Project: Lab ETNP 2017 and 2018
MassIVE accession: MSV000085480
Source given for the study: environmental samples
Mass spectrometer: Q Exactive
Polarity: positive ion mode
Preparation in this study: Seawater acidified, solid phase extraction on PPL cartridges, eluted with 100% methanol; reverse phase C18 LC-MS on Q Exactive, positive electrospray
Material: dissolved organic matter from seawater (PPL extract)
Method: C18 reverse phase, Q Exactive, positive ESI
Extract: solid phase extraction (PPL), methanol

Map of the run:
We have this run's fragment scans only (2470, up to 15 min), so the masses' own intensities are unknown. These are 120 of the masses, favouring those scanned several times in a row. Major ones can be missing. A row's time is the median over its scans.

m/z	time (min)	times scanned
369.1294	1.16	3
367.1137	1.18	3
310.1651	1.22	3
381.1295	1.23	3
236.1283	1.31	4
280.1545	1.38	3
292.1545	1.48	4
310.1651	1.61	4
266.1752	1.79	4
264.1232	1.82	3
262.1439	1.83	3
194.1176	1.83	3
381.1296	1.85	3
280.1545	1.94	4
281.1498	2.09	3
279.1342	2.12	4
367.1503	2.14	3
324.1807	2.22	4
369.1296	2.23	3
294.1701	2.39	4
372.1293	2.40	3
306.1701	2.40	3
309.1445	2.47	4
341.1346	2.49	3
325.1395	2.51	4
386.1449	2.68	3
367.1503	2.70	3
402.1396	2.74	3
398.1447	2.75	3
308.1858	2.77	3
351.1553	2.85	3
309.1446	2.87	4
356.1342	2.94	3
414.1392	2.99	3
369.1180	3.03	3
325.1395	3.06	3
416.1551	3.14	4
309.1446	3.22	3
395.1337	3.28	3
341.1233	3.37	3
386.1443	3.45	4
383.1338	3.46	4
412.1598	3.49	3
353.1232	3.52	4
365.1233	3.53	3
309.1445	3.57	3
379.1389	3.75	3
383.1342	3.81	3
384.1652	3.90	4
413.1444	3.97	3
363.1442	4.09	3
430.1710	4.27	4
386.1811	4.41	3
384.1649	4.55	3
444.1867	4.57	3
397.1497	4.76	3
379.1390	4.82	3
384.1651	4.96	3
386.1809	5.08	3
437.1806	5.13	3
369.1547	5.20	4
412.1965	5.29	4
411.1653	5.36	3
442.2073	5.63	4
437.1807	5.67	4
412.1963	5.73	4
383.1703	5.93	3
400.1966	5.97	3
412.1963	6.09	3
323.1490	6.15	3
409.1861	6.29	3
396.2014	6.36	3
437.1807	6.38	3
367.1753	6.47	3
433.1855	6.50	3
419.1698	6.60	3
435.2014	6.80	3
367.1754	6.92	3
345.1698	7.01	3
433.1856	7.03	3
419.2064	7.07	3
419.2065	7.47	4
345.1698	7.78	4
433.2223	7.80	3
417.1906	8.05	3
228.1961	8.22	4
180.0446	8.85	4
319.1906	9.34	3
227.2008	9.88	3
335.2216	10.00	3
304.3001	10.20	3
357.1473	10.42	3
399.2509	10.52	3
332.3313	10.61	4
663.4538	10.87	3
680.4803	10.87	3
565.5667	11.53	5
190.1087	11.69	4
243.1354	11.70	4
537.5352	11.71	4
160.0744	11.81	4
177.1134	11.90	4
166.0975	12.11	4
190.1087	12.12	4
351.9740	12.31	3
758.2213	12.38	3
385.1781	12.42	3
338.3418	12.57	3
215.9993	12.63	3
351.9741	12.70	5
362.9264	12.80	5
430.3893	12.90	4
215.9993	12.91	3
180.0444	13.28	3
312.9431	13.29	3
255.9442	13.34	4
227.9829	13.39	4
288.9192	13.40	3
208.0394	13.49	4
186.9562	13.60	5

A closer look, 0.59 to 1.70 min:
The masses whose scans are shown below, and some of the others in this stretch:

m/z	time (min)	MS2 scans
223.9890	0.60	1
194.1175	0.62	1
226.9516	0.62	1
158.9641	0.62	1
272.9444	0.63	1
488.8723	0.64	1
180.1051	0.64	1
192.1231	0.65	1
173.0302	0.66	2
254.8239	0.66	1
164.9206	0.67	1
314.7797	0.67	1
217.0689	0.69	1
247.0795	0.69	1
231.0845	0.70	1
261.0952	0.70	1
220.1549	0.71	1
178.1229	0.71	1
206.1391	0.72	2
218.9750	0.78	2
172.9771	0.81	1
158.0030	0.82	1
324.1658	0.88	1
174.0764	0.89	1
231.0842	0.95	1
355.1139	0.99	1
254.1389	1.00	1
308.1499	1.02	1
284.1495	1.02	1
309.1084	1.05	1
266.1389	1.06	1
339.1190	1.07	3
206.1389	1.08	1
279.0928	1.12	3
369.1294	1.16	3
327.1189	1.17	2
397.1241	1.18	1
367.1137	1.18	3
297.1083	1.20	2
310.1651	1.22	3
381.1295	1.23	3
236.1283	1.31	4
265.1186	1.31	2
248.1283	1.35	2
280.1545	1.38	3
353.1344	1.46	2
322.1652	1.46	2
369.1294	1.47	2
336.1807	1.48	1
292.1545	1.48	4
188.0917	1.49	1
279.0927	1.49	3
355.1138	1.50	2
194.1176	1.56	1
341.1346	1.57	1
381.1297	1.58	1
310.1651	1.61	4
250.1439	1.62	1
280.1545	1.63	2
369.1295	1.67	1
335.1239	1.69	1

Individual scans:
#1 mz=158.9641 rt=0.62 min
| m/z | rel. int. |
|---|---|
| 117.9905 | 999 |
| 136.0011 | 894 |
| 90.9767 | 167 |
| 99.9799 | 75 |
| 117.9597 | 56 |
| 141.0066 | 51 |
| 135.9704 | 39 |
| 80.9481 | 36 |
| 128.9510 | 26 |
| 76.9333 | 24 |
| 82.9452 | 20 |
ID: Reads as salt cluster ion. A better scan would help confirm this. Estimated probability 0.78.

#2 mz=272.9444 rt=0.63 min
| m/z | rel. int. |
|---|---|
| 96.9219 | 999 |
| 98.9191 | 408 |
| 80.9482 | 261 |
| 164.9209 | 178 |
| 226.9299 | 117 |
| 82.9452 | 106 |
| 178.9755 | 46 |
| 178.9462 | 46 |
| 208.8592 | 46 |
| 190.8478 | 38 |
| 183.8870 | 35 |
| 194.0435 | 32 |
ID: Reads as inorganic or metal-containing ion. Estimated probability 0.80.

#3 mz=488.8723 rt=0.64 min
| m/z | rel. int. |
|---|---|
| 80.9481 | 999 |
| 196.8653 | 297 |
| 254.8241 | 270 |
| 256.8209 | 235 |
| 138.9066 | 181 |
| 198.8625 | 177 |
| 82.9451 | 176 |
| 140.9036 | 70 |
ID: Reads as inorganic or metal-containing ion. Estimated probability 0.80.

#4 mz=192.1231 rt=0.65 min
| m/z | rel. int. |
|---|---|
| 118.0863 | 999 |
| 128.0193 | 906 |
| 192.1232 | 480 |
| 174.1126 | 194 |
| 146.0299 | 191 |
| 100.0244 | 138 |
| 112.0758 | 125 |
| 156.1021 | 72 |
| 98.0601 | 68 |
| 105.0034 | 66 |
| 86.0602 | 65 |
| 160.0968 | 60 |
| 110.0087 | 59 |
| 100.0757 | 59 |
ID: Best ion formula, uncertain: C8H18NO4+. Estimated probability 0.80.
Peak assignments: 192.1232 = precursor; 174.1126 = C8H16NO3+; 160.0968 = C7H14NO3+; 156.1021 = C8H14NO2+; 118.0863 = C5H12NO2+; 112.0758 = C6H10NO+; 100.0757 = C5H10NO+; 98.0601 = C5H8NO+; 86.0602 = C4H8NO+

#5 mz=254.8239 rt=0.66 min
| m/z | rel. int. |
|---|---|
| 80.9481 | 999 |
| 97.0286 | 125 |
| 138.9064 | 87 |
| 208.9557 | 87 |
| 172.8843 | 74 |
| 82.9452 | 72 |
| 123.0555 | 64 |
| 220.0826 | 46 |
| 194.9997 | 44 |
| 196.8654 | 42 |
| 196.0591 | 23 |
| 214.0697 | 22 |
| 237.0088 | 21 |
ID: Reads as inorganic or metal-containing ion. Estimated probability 0.80.

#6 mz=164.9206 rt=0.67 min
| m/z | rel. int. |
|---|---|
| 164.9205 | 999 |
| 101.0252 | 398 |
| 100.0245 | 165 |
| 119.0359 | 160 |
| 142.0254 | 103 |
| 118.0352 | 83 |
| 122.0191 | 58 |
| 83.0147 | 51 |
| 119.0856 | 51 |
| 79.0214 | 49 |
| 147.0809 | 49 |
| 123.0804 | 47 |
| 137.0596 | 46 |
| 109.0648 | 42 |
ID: Unknown.

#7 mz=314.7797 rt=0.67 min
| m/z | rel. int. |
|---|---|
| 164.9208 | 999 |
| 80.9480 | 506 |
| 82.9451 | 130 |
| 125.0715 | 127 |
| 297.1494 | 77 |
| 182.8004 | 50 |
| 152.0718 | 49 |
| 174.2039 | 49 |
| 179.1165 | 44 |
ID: Reads as inorganic or metal-containing ion. Estimated probability 0.80.

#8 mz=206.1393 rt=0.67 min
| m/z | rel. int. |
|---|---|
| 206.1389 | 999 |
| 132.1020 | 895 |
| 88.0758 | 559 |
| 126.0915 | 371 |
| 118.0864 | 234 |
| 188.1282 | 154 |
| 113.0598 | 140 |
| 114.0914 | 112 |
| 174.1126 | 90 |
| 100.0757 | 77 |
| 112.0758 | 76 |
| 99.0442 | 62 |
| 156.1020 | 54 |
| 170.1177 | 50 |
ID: C9H20NO4+; most likely C9H19NO4 as [M+H]+. No structure assigned. Estimated probability 0.77.
Peak assignments: 206.1389 = precursor; 188.1282 = C9H18NO3+; 174.1126 = C8H16NO3+; 170.1177 = C9H16NO2+; 156.1020 = C8H14NO2+; 132.1020 = C6H14NO2+; 126.0915 = C7H12NO+; 118.0864 = C5H12NO2+; 114.0914 = C6H12NO+; 113.0598 = C6H9O2+; 112.0758 = C6H10NO+; 100.0757 = C5H10NO+; 99.0442 = C5H7O2+; 88.0758 = C4H10NO+

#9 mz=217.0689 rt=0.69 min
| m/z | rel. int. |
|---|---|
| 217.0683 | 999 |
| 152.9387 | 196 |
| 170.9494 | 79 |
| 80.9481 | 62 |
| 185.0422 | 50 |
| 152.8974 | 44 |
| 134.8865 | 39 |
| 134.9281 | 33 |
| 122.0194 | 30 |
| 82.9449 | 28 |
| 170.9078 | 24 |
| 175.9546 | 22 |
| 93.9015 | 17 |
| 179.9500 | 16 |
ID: Reads as inorganic or metal-containing ion. A better scan would help confirm this. Estimated probability 0.78.

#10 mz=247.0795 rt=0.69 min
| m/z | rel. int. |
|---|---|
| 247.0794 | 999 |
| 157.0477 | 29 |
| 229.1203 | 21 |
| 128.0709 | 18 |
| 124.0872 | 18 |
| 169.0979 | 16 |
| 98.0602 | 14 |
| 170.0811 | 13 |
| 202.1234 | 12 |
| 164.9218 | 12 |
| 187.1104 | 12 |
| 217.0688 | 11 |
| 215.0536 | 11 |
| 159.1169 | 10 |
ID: Mass differences fit CH2O to 217.0688, CH4O to 215.0536. Small ions: 170.0811 C8H12NO3+, 159.1169 C12H15+, 128.0709 C6H10NO2+, 124.0872 C6H10N3+, 98.0602 C5H8NO+.

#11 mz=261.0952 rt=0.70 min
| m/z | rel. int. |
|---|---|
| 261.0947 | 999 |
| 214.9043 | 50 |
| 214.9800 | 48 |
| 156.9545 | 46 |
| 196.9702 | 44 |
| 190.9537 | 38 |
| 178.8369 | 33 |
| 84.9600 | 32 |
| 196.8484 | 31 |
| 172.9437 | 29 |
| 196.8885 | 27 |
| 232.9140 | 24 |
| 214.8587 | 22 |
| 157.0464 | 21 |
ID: No annotation.

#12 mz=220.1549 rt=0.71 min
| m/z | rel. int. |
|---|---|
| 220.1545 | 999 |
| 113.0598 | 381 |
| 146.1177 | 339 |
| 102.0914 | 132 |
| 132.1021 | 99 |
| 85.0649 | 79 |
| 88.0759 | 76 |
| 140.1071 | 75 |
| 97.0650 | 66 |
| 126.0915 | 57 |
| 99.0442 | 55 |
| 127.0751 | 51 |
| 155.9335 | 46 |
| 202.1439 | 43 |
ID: C10H22NO4+; most likely C10H21NO4 as [M+H]+. No structure assigned. Estimated probability 0.87.
Peak assignments: 220.1545 = precursor; 202.1439 = C10H20NO3+; 146.1177 = C7H16NO2+; 140.1071 = C8H14NO+; 132.1021 = C6H14NO2+; 127.0751 = C7H11O2+; 126.0915 = C7H12NO+; 113.0598 = C6H9O2+; 102.0914 = C5H12NO+; 99.0442 = C5H7O2+; 97.0650 = C6H9O+; 88.0759 = C4H10NO+; 85.0649 = C5H9O+

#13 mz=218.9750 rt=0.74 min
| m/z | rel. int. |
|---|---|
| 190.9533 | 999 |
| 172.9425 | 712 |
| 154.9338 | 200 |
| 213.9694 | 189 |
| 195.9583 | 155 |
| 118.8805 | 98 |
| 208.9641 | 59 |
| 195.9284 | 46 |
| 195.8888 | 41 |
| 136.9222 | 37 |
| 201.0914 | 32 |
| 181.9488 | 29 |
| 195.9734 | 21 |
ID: Reads as inorganic or metal-containing ion. Estimated probability 0.80.

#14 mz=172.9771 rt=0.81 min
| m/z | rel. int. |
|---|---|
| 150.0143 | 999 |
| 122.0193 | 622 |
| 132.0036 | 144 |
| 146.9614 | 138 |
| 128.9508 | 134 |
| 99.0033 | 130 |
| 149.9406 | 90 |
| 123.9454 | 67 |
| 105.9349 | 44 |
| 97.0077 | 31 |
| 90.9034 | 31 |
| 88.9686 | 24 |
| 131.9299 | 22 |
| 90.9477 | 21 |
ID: Reads as inorganic or metal-containing ion. Estimated probability 0.80.

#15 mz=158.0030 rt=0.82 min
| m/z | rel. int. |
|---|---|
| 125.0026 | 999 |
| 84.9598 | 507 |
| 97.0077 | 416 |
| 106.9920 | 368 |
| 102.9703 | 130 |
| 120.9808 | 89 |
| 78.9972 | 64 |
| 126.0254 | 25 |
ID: Likely calcium adduct ion: CaC6H4N3+. Estimated probability 0.67.

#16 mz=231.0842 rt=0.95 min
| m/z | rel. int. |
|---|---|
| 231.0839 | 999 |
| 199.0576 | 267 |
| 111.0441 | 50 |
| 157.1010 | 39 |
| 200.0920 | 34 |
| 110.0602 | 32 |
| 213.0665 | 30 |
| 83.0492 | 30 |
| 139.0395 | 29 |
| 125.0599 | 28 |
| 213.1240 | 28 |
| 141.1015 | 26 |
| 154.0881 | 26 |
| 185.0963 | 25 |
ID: C8H16NaO6+; most likely C8H16O6 as [M+Na]+. No structure assigned. A better scan would help confirm this. Estimated probability 0.87.
Peak assignments: 231.0839 = precursor; 199.0576 = C7H12NaO5+; 139.0395 = C7H7O3+; 125.0599 = C7H9O2+; 111.0441 = C6H7O2+; 83.0492 = C5H7O+

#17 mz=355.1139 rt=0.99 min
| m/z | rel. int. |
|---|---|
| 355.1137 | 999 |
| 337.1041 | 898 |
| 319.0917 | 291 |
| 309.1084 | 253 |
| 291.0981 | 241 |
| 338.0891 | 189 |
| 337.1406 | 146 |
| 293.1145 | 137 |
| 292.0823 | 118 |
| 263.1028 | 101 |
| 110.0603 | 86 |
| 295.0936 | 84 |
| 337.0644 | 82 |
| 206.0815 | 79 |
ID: C15H19N2O8+; most likely C15H18N2O8 as [M+H]+. No structure assigned. Estimated probability 0.86.
Peak assignments: 355.1137 = precursor; 337.1041 = C15H17N2O7+; 319.0917 = C15H15N2O6+; 309.1084 = C14H17N2O6+; 295.0936 = C13H15N2O6+; 292.0823 = C14H14NO6+; 291.0981 = C14H15N2O5+; 263.1028 = C13H15N2O4+; 206.0815 = C11H12NO3+; 110.0603 = C6H8NO+

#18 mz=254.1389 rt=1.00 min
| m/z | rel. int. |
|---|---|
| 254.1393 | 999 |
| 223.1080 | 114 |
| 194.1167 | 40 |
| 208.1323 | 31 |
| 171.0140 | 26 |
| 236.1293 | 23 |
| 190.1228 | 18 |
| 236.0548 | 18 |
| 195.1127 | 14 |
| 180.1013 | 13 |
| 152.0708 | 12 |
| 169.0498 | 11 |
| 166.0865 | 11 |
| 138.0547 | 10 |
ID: Best ion formula, uncertain: C13H20NO4+. A better scan would help confirm this.

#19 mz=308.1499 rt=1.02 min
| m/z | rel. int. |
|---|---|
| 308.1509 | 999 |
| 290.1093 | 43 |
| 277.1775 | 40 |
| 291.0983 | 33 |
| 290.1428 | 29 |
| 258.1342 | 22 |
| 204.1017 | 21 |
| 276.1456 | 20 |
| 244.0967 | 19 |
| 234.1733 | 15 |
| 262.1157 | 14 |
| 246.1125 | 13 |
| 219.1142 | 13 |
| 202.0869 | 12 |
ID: Best ion formula, uncertain: C16H22NO5+. A better scan would help confirm this.

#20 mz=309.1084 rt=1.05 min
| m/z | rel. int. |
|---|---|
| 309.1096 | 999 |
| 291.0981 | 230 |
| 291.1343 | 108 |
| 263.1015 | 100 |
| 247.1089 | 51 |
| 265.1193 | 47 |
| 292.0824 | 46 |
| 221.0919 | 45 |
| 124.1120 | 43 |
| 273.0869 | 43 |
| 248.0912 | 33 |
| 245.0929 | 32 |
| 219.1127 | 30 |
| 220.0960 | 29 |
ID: C14H17N2O6+; most likely C14H16N2O6 as [M+H]+. No structure assigned. Estimated probability 0.86.
Peak assignments: 309.1096 = precursor; 292.0824 = C14H14NO6+; 291.0981 = C14H15N2O5+; 273.0869 = C14H13N2O4+; 265.1193 = C13H17N2O4+; 248.0912 = C13H14NO4+; 247.1089 = C13H15N2O3+; 245.0929 = C13H13N2O3+; 221.0919 = C11H13N2O3+; 219.1127 = C12H15N2O2+; 124.1120 = C8H14N+

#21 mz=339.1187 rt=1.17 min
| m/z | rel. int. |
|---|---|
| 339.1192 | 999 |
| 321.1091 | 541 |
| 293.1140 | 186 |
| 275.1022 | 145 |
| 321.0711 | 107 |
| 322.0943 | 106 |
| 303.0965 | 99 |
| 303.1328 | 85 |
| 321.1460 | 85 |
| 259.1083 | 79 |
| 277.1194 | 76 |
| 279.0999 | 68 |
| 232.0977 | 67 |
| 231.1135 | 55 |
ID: C15H19N2O7+; most likely C15H18N2O7 as [M+H]+. No structure assigned. Estimated probability 0.85.
Peak assignments: 339.1192 = precursor; 321.1091 = C15H17N2O6+; 293.1140 = C14H17N2O5+; 277.1194 = C14H17N2O4+; 275.1022 = C14H15N2O4+; 259.1083 = C14H15N2O3+; 232.0977 = C13H14NO3+; 231.1135 = C13H15N2O2+

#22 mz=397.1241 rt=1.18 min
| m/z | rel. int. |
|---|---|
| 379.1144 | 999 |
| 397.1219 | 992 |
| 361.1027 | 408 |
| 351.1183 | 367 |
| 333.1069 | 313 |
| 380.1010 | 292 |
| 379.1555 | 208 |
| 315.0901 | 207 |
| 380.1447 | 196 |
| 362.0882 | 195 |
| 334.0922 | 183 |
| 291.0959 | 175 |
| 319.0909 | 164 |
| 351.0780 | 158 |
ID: Best ion formula, uncertain: C17H21N2O9+. Estimated probability 0.54.
Peak assignments: 397.1219 = precursor; 379.1144 = C17H19N2O8+; 362.0882 = C17H16NO8+; 361.1027 = C17H17N2O7+; 351.1183 = C16H19N2O7+; 334.0922 = C16H16NO7+; 319.0909 = C12H17NO9+•; 291.0959 = C11H17NO8+•

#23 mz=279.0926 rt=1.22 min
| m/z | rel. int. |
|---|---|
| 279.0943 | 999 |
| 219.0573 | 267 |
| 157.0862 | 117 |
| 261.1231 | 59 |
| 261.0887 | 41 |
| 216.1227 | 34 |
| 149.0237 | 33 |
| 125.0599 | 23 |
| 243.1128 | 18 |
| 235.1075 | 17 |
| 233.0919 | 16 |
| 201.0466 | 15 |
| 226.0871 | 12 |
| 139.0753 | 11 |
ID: Composition C18H16OP+; not identified further.

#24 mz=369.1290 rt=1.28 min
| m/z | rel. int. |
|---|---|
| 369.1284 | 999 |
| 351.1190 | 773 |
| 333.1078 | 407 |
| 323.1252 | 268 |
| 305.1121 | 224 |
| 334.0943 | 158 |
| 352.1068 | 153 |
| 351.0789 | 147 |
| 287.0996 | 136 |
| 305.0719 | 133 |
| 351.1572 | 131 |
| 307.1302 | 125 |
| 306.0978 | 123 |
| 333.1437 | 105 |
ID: Best ion formula, uncertain: C16H21N2O8+. This ion alone may not settle the call. Estimated probability 0.83.
Peak assignments: 369.1284 = precursor; 351.1190 = C16H19N2O7+; 333.1078 = C16H17N2O6+; 323.1252 = C15H19N2O6+; 307.1302 = C15H19N2O5+; 306.0978 = C15H16NO6+; 287.0996 = C12H17NO7+•

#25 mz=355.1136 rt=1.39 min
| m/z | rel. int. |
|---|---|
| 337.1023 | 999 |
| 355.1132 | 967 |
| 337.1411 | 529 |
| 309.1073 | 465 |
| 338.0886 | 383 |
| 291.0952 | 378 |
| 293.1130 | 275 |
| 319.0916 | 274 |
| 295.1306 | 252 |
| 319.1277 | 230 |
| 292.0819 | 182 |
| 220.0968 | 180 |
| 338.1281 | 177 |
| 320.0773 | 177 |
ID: C15H19N2O8+; most likely C15H18N2O8 as [M+H]+. No structure assigned. Estimated probability 0.84.
Peak assignments: 355.1132 = precursor; 337.1023 = C15H17N2O7+; 320.0773 = C15H14NO7+; 293.1130 = C14H17N2O5+; 292.0819 = C14H14NO6+; 291.0952 = C11H17NO8+•; 220.0968 = C12H14NO3+

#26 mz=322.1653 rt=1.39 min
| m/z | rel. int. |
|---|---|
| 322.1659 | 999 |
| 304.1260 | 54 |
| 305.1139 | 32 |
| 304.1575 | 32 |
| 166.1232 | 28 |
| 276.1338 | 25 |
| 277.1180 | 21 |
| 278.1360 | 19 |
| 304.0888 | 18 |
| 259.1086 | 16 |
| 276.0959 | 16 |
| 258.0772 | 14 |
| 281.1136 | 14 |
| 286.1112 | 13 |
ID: Best ion formula, uncertain: C17H24NO5+. A better scan would help confirm this.

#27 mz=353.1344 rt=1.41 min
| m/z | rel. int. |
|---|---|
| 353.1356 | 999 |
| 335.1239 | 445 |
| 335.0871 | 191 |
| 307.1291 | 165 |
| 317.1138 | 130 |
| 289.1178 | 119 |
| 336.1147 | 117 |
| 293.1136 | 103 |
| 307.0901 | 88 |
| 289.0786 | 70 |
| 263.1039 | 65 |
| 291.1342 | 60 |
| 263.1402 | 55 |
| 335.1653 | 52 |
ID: Best ion formula, uncertain: C16H21N2O7+. Estimated probability 0.75.
Peak assignments: 353.1356 = precursor; 335.1239 = C16H19N2O6+; 317.1138 = C16H17N2O5+; 307.1291 = C15H19N2O5+; 293.1136 = C14H17N2O5+; 291.1342 = C15H19N2O4+; 289.1178 = C15H17N2O4+; 263.1402 = C14H19N2O3+; 263.1039 = C13H15N2O4+

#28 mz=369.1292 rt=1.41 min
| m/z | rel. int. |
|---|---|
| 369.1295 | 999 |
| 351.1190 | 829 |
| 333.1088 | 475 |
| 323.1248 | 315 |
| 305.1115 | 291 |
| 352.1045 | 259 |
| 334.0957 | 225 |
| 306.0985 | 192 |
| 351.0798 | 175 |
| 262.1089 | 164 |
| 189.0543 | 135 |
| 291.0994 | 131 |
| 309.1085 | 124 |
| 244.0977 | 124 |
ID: Best ion formula, uncertain: C16H21N2O8+. This ion alone may not settle the call. Estimated probability 0.75.
Peak assignments: 369.1295 = precursor; 351.1190 = C16H19N2O7+; 333.1088 = C16H17N2O6+; 323.1248 = C15H19N2O6+; 309.1085 = C14H17N2O6+; 306.0985 = C15H16NO6+; 305.1115 = C12H19NO8+•; 244.0977 = C14H14NO3+; 189.0543 = C11H9O3+

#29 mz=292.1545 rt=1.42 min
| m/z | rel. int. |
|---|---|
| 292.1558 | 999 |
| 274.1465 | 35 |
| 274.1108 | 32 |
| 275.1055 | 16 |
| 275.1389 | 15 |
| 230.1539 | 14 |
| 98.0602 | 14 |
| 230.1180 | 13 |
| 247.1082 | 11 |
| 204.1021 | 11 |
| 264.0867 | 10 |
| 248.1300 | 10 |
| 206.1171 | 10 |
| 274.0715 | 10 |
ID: Best ion formula, uncertain: C16H22NO4+.

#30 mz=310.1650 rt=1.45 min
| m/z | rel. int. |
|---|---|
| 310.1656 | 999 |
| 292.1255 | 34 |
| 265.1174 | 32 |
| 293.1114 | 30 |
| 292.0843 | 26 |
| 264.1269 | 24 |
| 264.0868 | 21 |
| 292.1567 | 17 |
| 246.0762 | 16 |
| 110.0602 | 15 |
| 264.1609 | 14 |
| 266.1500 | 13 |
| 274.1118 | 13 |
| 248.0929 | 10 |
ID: Reads as metal adduct ion. Estimated probability 0.59.

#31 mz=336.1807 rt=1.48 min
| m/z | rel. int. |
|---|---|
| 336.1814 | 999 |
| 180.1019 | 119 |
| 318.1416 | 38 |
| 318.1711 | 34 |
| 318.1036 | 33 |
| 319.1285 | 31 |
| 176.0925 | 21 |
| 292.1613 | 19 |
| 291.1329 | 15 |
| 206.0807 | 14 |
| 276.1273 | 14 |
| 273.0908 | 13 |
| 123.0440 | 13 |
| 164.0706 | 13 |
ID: Best ion formula, uncertain: C18H26NO5+. A better scan would help confirm this. Estimated probability 0.79.
Peak assignments: 336.1814 = precursor; 318.1711 = C18H24NO4+; 206.0807 = C11H12NO3+; 180.1019 = C10H14NO2+; 176.0925 = C7H14NO4+; 164.0706 = C9H10NO2+; 123.0440 = C7H7O2+

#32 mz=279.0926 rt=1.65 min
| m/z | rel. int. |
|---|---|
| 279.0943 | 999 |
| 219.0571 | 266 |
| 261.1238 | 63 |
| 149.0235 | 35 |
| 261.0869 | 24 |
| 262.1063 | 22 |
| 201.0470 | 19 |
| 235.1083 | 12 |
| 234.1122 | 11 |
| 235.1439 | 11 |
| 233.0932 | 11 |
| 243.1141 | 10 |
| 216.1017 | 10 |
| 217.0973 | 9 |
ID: Best ion formula, uncertain: C18H16OP+.

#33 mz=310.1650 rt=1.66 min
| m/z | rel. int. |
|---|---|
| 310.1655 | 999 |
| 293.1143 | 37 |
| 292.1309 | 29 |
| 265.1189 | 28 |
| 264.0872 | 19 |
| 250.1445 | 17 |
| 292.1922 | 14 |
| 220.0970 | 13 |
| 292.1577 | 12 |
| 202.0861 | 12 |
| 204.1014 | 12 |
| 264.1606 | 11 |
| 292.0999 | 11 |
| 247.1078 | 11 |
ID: Composition C16H24NO5+; not identified further. This ion alone may not settle the call.

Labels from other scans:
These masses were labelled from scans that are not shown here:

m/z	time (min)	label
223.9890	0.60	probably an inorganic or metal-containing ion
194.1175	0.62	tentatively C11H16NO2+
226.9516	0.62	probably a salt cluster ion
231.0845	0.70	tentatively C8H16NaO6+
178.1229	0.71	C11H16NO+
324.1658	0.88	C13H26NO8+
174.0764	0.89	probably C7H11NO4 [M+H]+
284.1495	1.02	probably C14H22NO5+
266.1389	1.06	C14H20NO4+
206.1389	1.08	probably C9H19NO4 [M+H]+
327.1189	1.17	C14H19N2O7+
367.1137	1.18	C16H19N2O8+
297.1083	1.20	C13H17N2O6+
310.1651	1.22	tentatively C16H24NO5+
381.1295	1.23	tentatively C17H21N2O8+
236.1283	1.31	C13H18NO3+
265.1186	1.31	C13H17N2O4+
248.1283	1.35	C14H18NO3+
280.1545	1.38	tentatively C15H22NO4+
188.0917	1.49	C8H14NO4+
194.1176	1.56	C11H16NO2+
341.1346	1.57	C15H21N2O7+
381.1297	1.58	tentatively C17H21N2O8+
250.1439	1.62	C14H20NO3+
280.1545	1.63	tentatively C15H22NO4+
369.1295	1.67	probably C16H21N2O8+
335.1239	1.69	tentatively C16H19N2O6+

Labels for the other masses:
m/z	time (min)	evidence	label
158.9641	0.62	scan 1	probably a salt cluster ion
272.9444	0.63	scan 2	probably an inorganic or metal-containing ion
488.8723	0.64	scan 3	probably an inorganic or metal-containing ion
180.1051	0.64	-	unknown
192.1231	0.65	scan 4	tentatively C8H18NO4+
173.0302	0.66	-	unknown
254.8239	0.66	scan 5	probably an inorganic or metal-containing ion
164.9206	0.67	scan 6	unknown
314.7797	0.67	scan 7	probably an inorganic or metal-containing ion
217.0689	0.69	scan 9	probably an inorganic or metal-containing ion
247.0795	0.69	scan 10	unknown
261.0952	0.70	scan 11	unknown
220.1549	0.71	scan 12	probably C10H21NO4 [M+H]+
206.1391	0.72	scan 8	probably C9H19NO4 [M+H]+
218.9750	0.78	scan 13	probably an inorganic or metal-containing ion
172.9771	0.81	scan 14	probably an inorganic or metal-containing ion
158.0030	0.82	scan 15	probably a calcium adduct ion
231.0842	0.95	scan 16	probably C8H16O6 [M+Na]+
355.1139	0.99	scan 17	probably C15H18N2O8 [M+H]+
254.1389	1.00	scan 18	tentatively C13H20NO4+
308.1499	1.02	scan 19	tentatively C16H22NO5+
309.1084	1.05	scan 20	probably C14H16N2O6 [M+H]+
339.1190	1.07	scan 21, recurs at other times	probably C15H18N2O7 [M+H]+ (perhaps background, or a peak's tail)
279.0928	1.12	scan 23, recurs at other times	probably C18H16OP+ (perhaps background, or a peak's tail)
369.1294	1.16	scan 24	tentatively C16H21N2O8+
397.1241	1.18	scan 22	tentatively C17H21N2O9+
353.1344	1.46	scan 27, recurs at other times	tentatively C16H21N2O7+ (perhaps background, or a peak's tail)
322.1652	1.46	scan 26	tentatively C17H24NO5+
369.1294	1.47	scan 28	tentatively C16H21N2O8+
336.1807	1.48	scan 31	tentatively C18H26NO5+
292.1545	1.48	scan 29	tentatively C16H22NO4+
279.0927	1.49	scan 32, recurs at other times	tentatively C18H16OP+ (perhaps background, or a peak's tail)
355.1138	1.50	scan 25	probably C15H18N2O8 [M+H]+
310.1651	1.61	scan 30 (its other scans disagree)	probably a metal adduct ion